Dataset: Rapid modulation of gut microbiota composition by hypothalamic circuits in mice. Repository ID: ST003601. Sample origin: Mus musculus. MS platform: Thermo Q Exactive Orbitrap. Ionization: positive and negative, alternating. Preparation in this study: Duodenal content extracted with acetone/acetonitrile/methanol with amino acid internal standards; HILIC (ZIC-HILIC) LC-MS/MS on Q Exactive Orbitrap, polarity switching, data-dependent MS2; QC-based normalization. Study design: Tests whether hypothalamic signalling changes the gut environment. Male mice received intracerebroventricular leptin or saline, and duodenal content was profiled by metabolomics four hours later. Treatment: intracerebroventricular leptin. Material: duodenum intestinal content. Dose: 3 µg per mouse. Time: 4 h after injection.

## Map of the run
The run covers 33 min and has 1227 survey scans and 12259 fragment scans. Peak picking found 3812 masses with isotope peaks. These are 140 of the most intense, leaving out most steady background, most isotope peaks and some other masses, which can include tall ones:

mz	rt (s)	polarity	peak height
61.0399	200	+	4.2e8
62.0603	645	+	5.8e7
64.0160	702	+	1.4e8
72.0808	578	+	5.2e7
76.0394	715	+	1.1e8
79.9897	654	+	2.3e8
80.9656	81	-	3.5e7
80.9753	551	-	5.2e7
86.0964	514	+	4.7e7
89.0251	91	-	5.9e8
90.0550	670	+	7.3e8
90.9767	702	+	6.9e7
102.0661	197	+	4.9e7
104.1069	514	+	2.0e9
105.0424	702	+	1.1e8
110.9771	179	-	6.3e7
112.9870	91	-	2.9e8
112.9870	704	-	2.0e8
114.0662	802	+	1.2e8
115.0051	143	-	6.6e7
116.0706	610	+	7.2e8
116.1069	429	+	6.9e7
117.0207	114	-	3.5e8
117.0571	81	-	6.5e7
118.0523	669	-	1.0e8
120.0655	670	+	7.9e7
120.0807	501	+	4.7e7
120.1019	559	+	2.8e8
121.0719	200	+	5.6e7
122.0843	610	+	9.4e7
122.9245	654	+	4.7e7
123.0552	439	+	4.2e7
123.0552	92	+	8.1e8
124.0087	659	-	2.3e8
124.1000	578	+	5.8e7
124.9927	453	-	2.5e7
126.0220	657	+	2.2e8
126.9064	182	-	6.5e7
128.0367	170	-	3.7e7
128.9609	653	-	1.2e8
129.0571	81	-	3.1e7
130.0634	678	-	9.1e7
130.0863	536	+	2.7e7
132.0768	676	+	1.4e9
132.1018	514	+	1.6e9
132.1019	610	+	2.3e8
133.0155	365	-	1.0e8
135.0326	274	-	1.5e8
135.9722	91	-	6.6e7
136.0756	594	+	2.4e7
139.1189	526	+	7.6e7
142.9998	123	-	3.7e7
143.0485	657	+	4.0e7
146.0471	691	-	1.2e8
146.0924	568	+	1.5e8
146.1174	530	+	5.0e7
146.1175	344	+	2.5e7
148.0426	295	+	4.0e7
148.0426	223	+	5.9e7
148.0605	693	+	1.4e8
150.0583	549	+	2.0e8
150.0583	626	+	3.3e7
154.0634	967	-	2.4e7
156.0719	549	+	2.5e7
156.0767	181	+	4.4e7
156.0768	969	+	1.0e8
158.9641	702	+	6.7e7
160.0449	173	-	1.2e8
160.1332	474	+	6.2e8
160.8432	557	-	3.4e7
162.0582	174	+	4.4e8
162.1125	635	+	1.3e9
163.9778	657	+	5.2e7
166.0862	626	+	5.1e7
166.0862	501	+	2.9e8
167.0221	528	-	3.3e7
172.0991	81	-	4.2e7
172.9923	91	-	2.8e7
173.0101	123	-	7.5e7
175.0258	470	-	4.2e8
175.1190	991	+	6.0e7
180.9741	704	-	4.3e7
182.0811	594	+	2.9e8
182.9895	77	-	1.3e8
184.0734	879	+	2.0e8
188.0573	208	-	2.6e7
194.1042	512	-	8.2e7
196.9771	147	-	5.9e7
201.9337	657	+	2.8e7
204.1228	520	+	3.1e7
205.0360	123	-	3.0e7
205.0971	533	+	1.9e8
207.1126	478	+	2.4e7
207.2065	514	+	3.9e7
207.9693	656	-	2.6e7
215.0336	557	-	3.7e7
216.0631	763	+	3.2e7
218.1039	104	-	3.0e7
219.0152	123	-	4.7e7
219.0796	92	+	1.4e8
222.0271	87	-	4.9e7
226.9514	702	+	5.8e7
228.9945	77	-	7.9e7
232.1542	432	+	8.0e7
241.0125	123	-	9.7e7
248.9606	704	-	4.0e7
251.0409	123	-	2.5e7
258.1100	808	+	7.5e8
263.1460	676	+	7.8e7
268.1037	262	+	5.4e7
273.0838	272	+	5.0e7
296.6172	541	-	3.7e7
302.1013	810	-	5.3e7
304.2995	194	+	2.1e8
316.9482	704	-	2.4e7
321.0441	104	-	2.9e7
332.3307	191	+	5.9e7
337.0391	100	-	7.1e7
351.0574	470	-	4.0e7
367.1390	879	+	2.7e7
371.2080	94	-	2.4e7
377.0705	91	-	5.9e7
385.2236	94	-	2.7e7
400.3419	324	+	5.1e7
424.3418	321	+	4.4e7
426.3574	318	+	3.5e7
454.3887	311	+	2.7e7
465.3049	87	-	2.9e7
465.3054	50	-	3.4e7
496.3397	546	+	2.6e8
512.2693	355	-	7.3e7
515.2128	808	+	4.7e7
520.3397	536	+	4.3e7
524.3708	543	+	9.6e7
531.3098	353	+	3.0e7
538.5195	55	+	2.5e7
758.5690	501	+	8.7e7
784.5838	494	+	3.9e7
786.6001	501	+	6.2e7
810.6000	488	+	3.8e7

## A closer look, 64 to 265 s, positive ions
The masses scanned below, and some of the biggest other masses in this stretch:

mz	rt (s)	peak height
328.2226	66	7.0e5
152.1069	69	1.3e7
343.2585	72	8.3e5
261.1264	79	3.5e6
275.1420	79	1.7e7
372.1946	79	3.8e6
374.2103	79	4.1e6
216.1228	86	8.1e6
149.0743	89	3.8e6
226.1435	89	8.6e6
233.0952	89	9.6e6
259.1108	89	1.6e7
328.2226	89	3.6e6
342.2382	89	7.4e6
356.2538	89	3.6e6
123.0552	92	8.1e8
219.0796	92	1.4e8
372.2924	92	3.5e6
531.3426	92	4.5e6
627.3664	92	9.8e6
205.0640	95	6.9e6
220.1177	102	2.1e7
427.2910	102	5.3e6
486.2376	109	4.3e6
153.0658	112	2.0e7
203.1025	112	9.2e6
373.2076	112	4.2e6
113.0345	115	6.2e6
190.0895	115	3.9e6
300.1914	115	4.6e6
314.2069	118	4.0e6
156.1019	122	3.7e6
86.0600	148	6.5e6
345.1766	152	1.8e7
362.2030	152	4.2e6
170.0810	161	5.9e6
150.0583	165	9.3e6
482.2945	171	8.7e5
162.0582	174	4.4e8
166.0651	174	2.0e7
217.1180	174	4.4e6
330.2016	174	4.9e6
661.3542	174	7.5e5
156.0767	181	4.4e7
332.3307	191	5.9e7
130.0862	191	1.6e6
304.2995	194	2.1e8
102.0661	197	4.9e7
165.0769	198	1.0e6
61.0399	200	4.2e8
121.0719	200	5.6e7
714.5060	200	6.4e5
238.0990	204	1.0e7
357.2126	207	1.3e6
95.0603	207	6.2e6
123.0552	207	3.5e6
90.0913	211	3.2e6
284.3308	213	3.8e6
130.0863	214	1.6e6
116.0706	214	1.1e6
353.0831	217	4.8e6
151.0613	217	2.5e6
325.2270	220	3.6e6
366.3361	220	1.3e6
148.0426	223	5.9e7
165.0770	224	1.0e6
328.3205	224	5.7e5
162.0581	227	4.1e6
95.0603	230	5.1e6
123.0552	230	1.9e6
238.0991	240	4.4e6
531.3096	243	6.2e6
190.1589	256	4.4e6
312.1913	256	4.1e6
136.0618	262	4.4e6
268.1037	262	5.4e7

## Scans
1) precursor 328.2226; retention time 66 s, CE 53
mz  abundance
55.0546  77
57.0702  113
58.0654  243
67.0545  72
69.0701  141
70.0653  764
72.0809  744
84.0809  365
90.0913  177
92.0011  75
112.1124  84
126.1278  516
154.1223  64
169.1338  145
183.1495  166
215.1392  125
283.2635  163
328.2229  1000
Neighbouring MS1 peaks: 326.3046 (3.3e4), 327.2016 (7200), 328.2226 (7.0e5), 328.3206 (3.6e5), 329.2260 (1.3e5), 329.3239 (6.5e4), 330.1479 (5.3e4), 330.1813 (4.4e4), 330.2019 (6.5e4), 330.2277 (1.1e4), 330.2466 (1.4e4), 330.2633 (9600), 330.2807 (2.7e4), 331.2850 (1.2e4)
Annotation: Ion formula probably C16H30N3O4+. This spectrum alone may not be enough to confirm it. Confidence 0.74.
Peak formulas, by exact mass: 328.2229 = C16H30N3O4+ precursor; 215.1392 = C10H19N2O3+; 183.1495 = C10H19N2O+; 169.1338 = C9H17N2O+; 154.1223 = C9H16NO+; 126.1278 = C8H16N+; 112.1124 = C7H14N+; 90.0913 = C4H12NO+; 84.0809 = C5H10N+; 72.0809 = C4H10N+; 70.0653 = C4H8N+; 69.0701 = C5H9+; 67.0545 = C5H7+; 58.0654 = C3H8N+; 57.0702 = C4H9+; 55.0546 = C4H7+

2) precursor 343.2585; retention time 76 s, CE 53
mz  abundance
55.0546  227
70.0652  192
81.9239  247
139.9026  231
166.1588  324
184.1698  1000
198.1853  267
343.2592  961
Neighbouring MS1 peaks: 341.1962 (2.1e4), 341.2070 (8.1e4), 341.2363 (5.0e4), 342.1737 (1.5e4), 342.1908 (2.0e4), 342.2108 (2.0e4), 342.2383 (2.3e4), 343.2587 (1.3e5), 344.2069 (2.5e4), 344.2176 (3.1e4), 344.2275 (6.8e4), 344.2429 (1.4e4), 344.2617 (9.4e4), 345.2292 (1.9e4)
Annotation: By mass alone: 166.1588 C11H20N+, 70.0652 C4H8N+, 55.0546 C4H7+. No formula scored well. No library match.

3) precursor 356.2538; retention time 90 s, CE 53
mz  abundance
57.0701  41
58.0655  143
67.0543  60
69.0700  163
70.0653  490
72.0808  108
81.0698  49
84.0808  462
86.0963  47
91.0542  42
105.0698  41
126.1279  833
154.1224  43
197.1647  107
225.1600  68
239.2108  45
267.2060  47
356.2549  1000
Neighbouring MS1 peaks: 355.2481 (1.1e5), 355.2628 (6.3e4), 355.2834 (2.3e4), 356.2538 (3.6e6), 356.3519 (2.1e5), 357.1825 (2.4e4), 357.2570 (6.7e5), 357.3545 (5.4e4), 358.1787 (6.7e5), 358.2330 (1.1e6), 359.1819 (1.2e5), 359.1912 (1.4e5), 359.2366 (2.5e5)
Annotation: By mass alone: 154.1224 C9H16NO+, 126.1279 C8H16N+, 91.0542 C7H7+, 86.0963 C5H12N+, 84.0808 C5H10N+, 81.0698 C6H9+, 72.0808 C4H10N+, 70.0653 C4H8N+, 69.0700 C5H9+, 67.0543 C5H7+, 58.0655 C3H8N+. Formula candidates: C18H34N3O4+ 0.32. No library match.

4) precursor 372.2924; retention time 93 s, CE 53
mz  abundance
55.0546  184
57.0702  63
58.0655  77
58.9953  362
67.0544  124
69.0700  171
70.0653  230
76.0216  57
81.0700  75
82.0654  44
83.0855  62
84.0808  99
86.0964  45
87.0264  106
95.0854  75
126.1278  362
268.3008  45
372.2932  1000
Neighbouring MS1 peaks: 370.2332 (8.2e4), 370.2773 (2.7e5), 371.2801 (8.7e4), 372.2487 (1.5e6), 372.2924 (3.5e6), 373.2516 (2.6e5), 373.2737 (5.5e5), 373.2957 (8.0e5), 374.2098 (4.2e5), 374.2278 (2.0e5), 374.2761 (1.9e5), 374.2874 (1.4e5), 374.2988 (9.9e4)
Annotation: Formula candidates: C21H42NO2S+ 0.88. Top candidate: [M+H]+ of C21H41NO2S. Assuming C21H42NO2S+: fragments: 268.3008 C18H38N+, 126.1278 C8H16N+, 95.0854 C7H11+, 87.0264 C4H7S+, 86.0964 C5H12N+, 84.0808 C5H10N+, 83.0855 C6H11+, 82.0654 C5H8N+, 81.0700 C6H9+, 76.0216 C2H6NS+, 70.0653 C4H8N+, 69.0700 C5H9+, 67.0544 C5H7+, 58.9953 C2H3S+, 58.0655 C3H8N+, 57.0702 C4H9+, 55.0546 C4H7+. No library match.

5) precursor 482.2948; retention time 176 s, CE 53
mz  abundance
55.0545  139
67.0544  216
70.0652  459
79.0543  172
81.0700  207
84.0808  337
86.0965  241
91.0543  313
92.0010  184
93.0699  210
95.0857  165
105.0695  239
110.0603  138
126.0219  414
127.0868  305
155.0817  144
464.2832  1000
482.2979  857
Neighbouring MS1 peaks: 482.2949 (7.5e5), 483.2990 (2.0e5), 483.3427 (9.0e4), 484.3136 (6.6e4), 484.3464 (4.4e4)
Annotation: By mass alone: 155.0817 C7H11N2O2+, 127.0868 C6H11N2O+, 110.0603 C6H8NO+, 95.0857 C7H11+, 93.0699 C7H9+, 91.0543 C7H7+, 86.0965 C5H12N+, 84.0808 C5H10N+, 81.0700 C6H9+, 79.0543 C6H7+, 70.0652 C4H8N+, 67.0544 C5H7+, 55.0545 C4H7+. No formula scored well. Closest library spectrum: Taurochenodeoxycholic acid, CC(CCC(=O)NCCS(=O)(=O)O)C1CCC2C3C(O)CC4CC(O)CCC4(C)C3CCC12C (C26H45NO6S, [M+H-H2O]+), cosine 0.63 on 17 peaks; too weak to name it. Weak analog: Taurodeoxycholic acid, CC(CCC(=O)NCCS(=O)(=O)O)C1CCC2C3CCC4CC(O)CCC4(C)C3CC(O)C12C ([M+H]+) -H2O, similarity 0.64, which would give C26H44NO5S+.

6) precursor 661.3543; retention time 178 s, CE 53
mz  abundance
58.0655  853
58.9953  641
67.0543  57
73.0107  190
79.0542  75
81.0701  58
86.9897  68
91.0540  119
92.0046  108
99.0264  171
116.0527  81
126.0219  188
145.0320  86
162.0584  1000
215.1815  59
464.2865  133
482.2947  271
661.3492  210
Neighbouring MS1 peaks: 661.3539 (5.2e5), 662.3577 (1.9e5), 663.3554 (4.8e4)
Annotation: By mass alone: 91.0540 C7H7+, 81.0701 C6H9+, 79.0542 C6H7+, 67.0543 C5H7+, 58.0655 C3H8N+. No formula scored well. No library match.

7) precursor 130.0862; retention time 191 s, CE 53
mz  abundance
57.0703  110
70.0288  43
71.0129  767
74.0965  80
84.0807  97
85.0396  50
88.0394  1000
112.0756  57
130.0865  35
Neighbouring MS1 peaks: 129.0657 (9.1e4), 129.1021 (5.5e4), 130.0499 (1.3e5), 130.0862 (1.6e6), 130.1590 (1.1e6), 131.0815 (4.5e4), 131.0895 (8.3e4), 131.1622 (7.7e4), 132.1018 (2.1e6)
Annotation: Likely formula C6H11NO2 ([M+H]+, ion C6H12NO2+). Confidence 0.95.
Peak formulas, by exact mass: 130.0865 = C6H12NO2+ precursor; 112.0756 = C6H10NO+; 88.0394 = C3H6NO2+; 84.0807 = C5H10N+; 74.0965 = C4H12N+; 71.0129 = C3H3O2+; 70.0288 = C3H4NO+; 57.0703 = C4H9+
Chance of each structure for C6H11NO2 [M+H]+: CC(C)NC(=O)C=CO (in silico), p=9%; 3-propoxyprop-2-enamide, CCCOC=CC(N)=O, p=3%; 3-hydroxy-N-propylprop-2-enamide, CCCNC(=O)C=CO, p=3%; not listed, p=85%

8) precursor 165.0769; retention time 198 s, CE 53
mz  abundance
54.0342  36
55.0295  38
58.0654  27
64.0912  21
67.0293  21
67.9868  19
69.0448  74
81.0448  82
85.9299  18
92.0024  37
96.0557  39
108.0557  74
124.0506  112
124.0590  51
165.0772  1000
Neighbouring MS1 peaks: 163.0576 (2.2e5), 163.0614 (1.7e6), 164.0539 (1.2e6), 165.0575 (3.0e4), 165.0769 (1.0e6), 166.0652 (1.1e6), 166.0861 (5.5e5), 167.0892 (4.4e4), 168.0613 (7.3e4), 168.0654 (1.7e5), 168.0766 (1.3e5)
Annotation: Ion formula C7H9N4O+; adduct and structure open. Confidence 1.00.
Peak formulas, by exact mass: 165.0772 = C7H9N4O+ precursor; 124.0506 = C5H6N3O+; 108.0557 = C5H6N3+; 96.0557 = C4H6N3+; 81.0448 = C4H5N2+; 69.0448 = C3H5N2+; 67.0293 = C3H3N2+; 55.0295 = C2H3N2+; 54.0342 = C3H4N+

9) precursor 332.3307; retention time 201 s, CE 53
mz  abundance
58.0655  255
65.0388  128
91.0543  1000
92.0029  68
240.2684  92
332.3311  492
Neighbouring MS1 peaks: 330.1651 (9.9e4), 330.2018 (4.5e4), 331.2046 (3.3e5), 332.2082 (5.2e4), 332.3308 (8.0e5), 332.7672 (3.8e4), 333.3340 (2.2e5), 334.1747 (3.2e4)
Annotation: Benzyl-dimethyl-tetradecylammonium, CCCCCCCCCCCCCC[N+](C)(C)Cc1ccccc1 or a close isomer (C23H42N, [M]+). Confidence 0.93. Likely class: Benzene and substituted derivatives.
Peak formulas, by exact mass: 332.3311 = C23H42N+ precursor; 240.2684 = C16H34N+; 91.0543 = C7H7+; 65.0388 = C5H5+; 58.0655 = C3H8N+

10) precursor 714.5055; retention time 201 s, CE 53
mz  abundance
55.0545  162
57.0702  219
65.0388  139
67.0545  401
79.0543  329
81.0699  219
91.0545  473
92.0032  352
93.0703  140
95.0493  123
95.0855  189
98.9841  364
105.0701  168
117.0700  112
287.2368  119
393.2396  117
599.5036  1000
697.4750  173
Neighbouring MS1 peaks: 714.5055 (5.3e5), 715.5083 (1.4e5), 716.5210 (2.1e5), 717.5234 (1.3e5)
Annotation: Formula candidates: C39H73NO8P+ 0.50. Top candidate: [M+H]+ of C39H72NO8P. Assuming C39H73NO8P+: assigned product ions: 393.2396 C19H38O6P+, 287.2368 C20H31O+, 117.0700 C9H9+, 105.0701 C8H9+, 98.9841 H4O4P+, 95.0855 C7H11+, 95.0493 C6H7O+, 93.0703 C7H9+, 91.0545 C7H7+, 81.0699 C6H9+, 79.0543 C6H7+, 67.0545 C5H7+, 65.0388 C5H5+, 57.0702 C4H9+, 55.0545 C4H7+. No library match.

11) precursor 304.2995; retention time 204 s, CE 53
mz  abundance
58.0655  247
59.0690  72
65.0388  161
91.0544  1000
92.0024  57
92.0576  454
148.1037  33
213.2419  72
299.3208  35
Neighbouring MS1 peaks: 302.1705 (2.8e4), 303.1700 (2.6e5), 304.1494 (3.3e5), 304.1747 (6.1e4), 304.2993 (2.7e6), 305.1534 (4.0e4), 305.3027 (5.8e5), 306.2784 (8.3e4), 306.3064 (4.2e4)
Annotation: Benzododecinium, CCCCCCCCCCCC[N+](C)(C)Cc1ccccc1 or a close isomer (C21H38N, [M]+). Confidence 0.92.
Peak formulas, by exact mass: 91.0544 = C7H7+; 65.0388 = C5H5+; 58.0655 = C3H8N+

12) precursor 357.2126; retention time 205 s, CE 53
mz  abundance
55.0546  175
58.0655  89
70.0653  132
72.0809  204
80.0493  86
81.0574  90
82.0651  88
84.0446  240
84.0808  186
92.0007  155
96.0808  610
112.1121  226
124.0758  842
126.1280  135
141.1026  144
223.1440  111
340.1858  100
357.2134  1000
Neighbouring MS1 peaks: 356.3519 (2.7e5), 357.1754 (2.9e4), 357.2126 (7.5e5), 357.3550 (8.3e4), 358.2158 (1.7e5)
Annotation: Precursor loses NH3 to 340.1858. Formula candidates: C16H29N4O5+ 0.84. Top candidate: [M+H]+ of C16H28N4O5. Assuming C16H29N4O5+: assigned ions: 223.1440 C12H19N2O2+, 141.1026 C7H13N2O+, 126.1280 C8H16N+, 124.0758 C7H10NO+, 112.1121 C7H14N+, 96.0808 C6H10N+, 84.0808 C5H10N+, 84.0446 C4H6NO+, 82.0651 C5H8N+, 80.0493 C5H6N+, 72.0809 C4H10N+, 70.0653 C4H8N+, 58.0655 C3H8N+, 55.0546 C4H7+. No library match.

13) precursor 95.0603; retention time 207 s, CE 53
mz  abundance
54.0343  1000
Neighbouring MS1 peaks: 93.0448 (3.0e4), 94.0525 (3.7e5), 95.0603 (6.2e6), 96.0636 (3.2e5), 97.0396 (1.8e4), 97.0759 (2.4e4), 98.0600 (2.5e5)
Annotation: Ion formula C5H7N2+; adduct and structure open. Confidence 1.00.
Peak formulas, by exact mass: 54.0343 = C3H4N+

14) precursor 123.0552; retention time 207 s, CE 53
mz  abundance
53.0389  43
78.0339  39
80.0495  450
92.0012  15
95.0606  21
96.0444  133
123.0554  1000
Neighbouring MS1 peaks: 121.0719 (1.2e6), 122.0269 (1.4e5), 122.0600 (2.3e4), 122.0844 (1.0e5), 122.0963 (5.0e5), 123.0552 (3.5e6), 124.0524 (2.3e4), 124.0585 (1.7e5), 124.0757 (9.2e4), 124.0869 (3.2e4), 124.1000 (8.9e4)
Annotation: Level 2: Nicotinamide | C6H6N2O | [M+H]+ | NC(=O)c1cccnc1.
Peak formulas, by exact mass: 123.0554 = C6H7N2O+ precursor; 96.0444 = C5H6NO+; 80.0495 = C5H6N+; 78.0339 = C5H4N+; 53.0389 = C4H5+

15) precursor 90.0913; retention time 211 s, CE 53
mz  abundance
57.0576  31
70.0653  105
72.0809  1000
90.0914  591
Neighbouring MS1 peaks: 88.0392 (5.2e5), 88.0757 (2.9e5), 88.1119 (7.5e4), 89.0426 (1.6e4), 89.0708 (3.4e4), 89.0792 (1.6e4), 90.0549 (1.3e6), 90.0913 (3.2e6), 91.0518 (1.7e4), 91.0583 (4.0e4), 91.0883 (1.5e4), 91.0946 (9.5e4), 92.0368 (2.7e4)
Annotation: Ion formula C4H12NO+; adduct and structure open. Possibly formed in the source. Confidence 1.00.
Peak formulas, by exact mass: 90.0914 = C4H12NO+ precursor; 72.0809 = C4H10N+

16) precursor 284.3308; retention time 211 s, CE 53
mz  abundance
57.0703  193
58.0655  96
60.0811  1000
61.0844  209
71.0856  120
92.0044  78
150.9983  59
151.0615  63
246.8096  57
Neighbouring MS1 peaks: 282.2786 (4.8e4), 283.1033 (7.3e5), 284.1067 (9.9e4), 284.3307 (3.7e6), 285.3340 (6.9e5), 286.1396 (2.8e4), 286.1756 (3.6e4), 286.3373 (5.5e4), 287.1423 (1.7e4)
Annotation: Likely formula C19H42N ([M]+, ion C19H42N+). Confidence 0.97.
Peak formulas, by exact mass: 71.0856 = C5H11+; 60.0811 = C3H10N+; 58.0655 = C3H8N+; 57.0703 = C4H9+
Chance of each structure for C19H42N [M]+: cetrimonium, CCCCCCCCCCCCCCCC[N+](C)(C)C, p=17%; not listed, p=83%

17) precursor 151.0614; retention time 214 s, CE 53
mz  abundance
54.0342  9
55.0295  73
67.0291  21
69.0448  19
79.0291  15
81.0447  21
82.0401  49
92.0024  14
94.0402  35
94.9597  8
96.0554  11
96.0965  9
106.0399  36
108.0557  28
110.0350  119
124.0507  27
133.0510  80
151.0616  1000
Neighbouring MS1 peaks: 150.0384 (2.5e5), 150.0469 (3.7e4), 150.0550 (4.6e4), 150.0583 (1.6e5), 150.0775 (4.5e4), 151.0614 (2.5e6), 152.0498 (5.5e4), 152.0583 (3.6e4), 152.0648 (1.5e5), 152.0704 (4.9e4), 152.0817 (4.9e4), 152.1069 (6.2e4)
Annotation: Level 3: related to the [M+H]+ ion of Hypoxanthine, O=c1[nH]cnc2[nH]cnc12, with +CH2 (+14.0157 Da). That gives C6H6N4O ([M+H]+). The scaffold is a hypothesis.
Peak formulas, by exact mass: 151.0616 = C6H7N4O+ precursor; 133.0510 = C6H5N4+; 124.0507 = C5H6N3O+; 110.0350 = C4H4N3O+; 108.0557 = C5H6N3+; 106.0399 = C5H4N3+; 96.0554 = C4H6N3+; 94.0402 = C4H4N3+; 82.0401 = C3H4N3+; 81.0447 = C4H5N2+; 79.0291 = C4H3N2+; 69.0448 = C3H5N2+; 67.0291 = C3H3N2+; 55.0295 = C2H3N2+; 54.0342 = C3H4N+

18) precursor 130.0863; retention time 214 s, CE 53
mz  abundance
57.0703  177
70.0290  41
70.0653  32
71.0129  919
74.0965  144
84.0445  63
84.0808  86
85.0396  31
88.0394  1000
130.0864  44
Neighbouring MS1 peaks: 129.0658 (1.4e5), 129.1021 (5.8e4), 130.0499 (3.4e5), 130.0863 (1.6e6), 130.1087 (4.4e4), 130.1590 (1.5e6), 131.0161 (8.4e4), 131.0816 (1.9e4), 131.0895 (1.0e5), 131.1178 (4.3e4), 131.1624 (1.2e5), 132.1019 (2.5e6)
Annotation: Likely formula C6H11NO2 ([M+H]+, ion C6H12NO2+). Confidence 0.95.
Peak formulas, by exact mass: 130.0864 = C6H12NO2+ precursor; 88.0394 = C3H6NO2+; 84.0808 = C5H10N+; 84.0445 = C4H6NO+; 74.0965 = C4H12N+; 71.0129 = C3H3O2+; 70.0290 = C3H4NO+; 57.0703 = C4H9+
Chance of each structure for C6H11NO2 [M+H]+: CC(C)NC(=O)C=CO (in silico), p=9%; 3-propoxyprop-2-enamide, CCCOC=CC(N)=O, p=3%; 3-hydroxy-N-propylprop-2-enamide, CCCNC(=O)C=CO, p=3%; not listed, p=85%

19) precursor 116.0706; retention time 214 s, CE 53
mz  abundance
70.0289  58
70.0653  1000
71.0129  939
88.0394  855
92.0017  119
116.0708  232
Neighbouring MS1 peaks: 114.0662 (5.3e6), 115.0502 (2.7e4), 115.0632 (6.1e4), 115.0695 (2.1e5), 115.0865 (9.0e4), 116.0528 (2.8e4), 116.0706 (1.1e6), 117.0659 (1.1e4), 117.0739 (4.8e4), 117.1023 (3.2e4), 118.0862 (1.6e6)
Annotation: Likely formula C5H9NO2 ([M+H]+, ion C5H10NO2+). Confidence 0.97.
Peak formulas, by exact mass: 116.0708 = C5H10NO2+ precursor; 88.0394 = C3H6NO2+; 71.0129 = C3H3O2+; 70.0653 = C4H8N+; 70.0289 = C3H4NO+

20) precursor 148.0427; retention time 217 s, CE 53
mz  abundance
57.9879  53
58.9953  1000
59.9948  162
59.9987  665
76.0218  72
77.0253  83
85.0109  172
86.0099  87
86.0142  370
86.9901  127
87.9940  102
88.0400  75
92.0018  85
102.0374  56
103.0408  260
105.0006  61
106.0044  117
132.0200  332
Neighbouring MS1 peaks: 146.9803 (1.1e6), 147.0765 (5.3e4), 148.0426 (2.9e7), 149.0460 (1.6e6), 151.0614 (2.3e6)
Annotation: Ion formula C5H10NO2S+; adduct and structure open. Confidence 0.99.
Peak formulas, by exact mass: 105.0006 = C3H5O2S+; 102.0374 = C4H8NS+; 88.0400 = C3H6NO2+; 86.9901 = C3H3OS+; 85.0109 = C4H5S+; 76.0218 = C2H6NS+; 58.9953 = C2H3S+

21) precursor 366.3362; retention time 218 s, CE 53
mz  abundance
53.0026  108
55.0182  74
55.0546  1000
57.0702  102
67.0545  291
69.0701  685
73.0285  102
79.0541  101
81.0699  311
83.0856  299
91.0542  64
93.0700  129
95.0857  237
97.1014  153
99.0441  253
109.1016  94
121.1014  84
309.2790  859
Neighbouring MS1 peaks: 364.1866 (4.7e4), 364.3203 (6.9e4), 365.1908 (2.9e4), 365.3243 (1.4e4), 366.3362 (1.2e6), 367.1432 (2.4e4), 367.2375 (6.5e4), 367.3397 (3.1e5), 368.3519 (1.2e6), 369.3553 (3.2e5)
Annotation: Ion formula C23H44NO2+; adduct and structure open. Confidence 1.00.
Peak formulas, by exact mass: 309.2790 = C20H37O2+; 121.1014 = C9H13+; 109.1016 = C8H13+; 99.0441 = C5H7O2+; 97.1014 = C7H13+; 95.0857 = C7H11+; 93.0700 = C7H9+; 91.0542 = C7H7+; 83.0856 = C6H11+; 81.0699 = C6H9+; 79.0541 = C6H7+; 73.0285 = C3H5O2+; 69.0701 = C5H9+; 67.0545 = C5H7+; 57.0702 = C4H9+; 55.0546 = C4H7+; 55.0182 = C3H3O+; 53.0026 = C3HO+

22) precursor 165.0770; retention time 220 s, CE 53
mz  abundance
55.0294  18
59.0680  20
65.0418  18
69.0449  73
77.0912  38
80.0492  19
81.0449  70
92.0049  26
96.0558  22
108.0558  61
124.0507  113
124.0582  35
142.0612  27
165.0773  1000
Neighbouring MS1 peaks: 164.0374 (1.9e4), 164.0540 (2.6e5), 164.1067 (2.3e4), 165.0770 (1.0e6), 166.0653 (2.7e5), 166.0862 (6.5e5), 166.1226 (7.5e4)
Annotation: Ion formula C7H9N4O+; adduct and structure open. Confidence 1.00.
Peak formulas, by exact mass: 165.0773 = C7H9N4O+ precursor; 124.0507 = C5H6N3O+; 108.0558 = C5H6N3+; 96.0558 = C4H6N3+; 81.0449 = C4H5N2+; 80.0492 = C5H6N+; 69.0449 = C3H5N2+; 55.0294 = C2H3N2+

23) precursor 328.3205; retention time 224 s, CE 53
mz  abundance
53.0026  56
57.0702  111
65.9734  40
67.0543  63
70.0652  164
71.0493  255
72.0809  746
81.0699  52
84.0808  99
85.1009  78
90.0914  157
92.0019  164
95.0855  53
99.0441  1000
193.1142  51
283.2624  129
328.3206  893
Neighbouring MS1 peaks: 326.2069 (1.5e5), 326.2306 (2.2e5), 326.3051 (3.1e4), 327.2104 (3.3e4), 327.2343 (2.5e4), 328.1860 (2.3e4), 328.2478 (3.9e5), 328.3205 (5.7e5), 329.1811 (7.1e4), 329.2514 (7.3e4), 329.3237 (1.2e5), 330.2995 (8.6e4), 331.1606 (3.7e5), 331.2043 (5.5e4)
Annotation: Ion formula probably C20H42NO2+. This spectrum alone may not be enough to confirm it. Confidence 0.79.
Peak formulas, by exact mass: 328.3206 = C20H42NO2+ precursor; 99.0441 = C5H7O2+; 95.0855 = C7H11+; 90.0914 = C4H12NO+; 85.1009 = C6H13+; 84.0808 = C5H10N+; 81.0699 = C6H9+; 72.0809 = C4H10N+; 71.0493 = C4H7O+; 70.0652 = C4H8N+; 67.0543 = C5H7+; 57.0702 = C4H9+; 53.0026 = C3HO+
Chance of each structure for C20H41NO2 [M+H]+: 1-(dimethylamino)ethyl hexadecanoate, CCCCCCCCCCCCCCCC(=O)OC(C)N(C)C, p=13%; 2-(dimethylamino)ethyl hexadecanoate, CCCCCCCCCCCCCCCC(=O)OCCN(C)C, p=10%; not listed, p=77%

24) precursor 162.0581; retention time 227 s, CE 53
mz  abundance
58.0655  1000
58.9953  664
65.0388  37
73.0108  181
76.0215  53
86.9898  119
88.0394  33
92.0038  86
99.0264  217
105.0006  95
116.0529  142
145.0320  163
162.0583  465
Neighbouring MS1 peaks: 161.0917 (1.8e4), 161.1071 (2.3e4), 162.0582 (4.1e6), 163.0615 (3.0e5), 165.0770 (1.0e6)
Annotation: Likely formula C6H11NO2S ([M+H]+, ion C6H12NO2S+). Confidence 1.00.
Peak formulas, by exact mass: 162.0583 = C6H12NO2S+ precursor; 145.0320 = C6H9O2S+; 116.0529 = C5H10NS+; 105.0006 = C3H5O2S+; 99.0264 = C5H7S+; 86.9898 = C3H3OS+; 76.0215 = C2H6NS+; 73.0108 = C3H5S+; 58.9953 = C2H3S+; 58.0655 = C3H8N+
Chance of each structure for C6H11NO2S [M+H]+: CC1(C)NC(C(=O)O)CS1, p=29%; 2-ethyl-1,3-thiazolidine-4-carboxylic acid, CCC1NC(C(=O)O)CS1, p=24%; 6-methylthiomorpholine-3-carboxylic acid, CC1CNC(C(=O)O)CS1, p=4%; not listed, p=43%

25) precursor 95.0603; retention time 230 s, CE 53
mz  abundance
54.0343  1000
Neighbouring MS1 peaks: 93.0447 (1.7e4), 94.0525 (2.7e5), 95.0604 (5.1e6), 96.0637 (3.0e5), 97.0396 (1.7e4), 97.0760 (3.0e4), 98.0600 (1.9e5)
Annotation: Ion formula C5H7N2+; adduct and structure open. Confidence 1.00.
Peak formulas, by exact mass: 54.0343 = C3H4N+

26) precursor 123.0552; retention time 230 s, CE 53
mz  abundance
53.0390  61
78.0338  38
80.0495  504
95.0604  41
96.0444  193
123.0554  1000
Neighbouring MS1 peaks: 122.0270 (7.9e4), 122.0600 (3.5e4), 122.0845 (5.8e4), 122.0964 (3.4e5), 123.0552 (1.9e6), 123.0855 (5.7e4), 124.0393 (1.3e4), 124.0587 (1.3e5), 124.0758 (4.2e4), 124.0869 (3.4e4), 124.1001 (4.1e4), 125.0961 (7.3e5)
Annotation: C6H6N2O, seen as [M+H]+. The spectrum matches Nicotinamide, NC(=O)c1cccnc1 (MSI level 2).
Peak formulas, by exact mass: 123.0554 = C6H7N2O+ precursor; 96.0444 = C5H6NO+; 80.0495 = C5H6N+; 78.0338 = C5H4N+; 53.0390 = C4H5+

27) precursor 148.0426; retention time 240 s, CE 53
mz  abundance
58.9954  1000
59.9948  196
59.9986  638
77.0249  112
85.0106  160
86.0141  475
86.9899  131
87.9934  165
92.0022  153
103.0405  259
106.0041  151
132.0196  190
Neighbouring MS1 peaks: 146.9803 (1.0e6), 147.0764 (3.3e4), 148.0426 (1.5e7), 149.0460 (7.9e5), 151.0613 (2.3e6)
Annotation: Ion formula C5H10NO2S+; adduct and structure open. Confidence 0.99.
Peak formulas, by exact mass: 86.9899 = C3H3OS+; 85.0106 = C4H5S+; 58.9954 = C2H3S+

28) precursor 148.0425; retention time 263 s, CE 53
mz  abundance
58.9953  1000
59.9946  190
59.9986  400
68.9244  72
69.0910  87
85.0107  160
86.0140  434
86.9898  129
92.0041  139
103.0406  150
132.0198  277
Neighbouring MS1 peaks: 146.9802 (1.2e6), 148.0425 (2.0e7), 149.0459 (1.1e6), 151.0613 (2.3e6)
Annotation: Ion formula C5H10NO2S+; adduct and structure open. Confidence 0.99.
Peak formulas, by exact mass: 86.9898 = C3H3OS+; 85.0107 = C4H5S+; 58.9953 = C2H3S+

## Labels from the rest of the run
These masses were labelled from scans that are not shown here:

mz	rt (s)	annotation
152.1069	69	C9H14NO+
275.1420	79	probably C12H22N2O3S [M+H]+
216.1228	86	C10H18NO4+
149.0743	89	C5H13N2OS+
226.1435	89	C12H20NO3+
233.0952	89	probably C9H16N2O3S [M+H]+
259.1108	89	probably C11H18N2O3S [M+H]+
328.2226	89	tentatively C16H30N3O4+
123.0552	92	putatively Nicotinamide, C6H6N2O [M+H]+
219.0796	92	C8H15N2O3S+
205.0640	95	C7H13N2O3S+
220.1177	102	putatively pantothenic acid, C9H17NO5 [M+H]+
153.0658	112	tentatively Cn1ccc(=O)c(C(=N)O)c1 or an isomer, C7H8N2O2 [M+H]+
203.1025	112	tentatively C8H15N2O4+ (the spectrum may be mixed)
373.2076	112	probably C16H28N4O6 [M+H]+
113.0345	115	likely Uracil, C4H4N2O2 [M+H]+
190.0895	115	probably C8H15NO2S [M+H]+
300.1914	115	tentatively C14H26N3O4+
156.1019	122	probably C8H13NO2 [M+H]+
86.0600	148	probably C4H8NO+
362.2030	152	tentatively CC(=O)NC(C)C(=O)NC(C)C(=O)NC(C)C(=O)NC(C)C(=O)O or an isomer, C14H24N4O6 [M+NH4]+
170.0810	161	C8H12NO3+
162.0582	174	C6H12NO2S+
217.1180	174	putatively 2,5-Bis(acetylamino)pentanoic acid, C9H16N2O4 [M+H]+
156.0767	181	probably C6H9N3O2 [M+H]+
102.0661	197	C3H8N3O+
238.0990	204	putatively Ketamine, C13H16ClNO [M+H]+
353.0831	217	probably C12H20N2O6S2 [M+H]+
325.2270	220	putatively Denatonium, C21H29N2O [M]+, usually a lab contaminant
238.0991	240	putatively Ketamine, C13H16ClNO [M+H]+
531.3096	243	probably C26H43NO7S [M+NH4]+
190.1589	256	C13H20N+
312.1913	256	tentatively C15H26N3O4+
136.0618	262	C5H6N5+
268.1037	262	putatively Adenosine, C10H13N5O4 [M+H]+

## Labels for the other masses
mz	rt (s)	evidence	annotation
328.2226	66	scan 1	tentatively C16H30N3O4+
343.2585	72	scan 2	unknown
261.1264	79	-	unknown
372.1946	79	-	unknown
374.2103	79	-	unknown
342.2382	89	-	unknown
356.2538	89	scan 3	unknown
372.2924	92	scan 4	unknown
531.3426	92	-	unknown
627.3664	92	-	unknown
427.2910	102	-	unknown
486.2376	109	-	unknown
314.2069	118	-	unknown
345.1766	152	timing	probably [M+H]+ of the molecule that gives 362.2030 (C14H24N4O6)
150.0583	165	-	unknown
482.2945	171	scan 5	unknown
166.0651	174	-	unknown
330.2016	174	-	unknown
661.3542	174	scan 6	unknown
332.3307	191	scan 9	Benzyl-dimethyl-tetradecylammonium or an isomer, C23H42N [M]+, usually a lab contaminant
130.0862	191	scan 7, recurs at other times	probably C6H11NO2 [M+H]+ (perhaps background, or a peak's tail)
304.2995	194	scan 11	Benzododecinium or an isomer, C21H38N [M]+, usually a lab contaminant
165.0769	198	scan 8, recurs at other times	C7H9N4O+ (perhaps background, or a peak's tail)
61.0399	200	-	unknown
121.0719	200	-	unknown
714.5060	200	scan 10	unknown
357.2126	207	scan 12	unknown
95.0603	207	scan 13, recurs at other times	C5H7N2+ (perhaps background, or a peak's tail)
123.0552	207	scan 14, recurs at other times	putatively Nicotinamide, C6H6N2O [M+H]+ (perhaps background, or a peak's tail)
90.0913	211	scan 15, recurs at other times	C4H12NO+ (perhaps background, or a peak's tail)
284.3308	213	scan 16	probably C19H42N [M]+
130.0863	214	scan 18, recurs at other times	probably C6H11NO2 [M+H]+ (perhaps background, or a peak's tail)
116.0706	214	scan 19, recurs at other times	probably C5H9NO2 [M+H]+ (perhaps background, or a peak's tail)
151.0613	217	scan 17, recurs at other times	probably C6H6N4O [M+H]+ (perhaps background, or a peak's tail)
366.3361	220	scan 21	C23H44NO2+
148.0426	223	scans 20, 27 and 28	C5H10NO2S+
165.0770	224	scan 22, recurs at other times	C7H9N4O+ (perhaps background, or a peak's tail)
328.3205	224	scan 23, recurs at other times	tentatively C20H42NO2+ (perhaps background, or a peak's tail)
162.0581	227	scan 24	probably C6H11NO2S [M+H]+
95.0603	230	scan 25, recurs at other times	C5H7N2+ (perhaps background, or a peak's tail)
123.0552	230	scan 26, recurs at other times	putatively Nicotinamide, C6H6N2O [M+H]+ (perhaps background, or a peak's tail)

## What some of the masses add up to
- At 152 s, 2 masses probably come from one molecule, tentatively CC(=O)NC(C)C(=O)NC(C)C(=O)NC(C)C(=O)NC(C)C(=O)O or an isomer (C14H24N4O6): 362.2030 [M+NH4]+ and 345.1766 [M+H]+.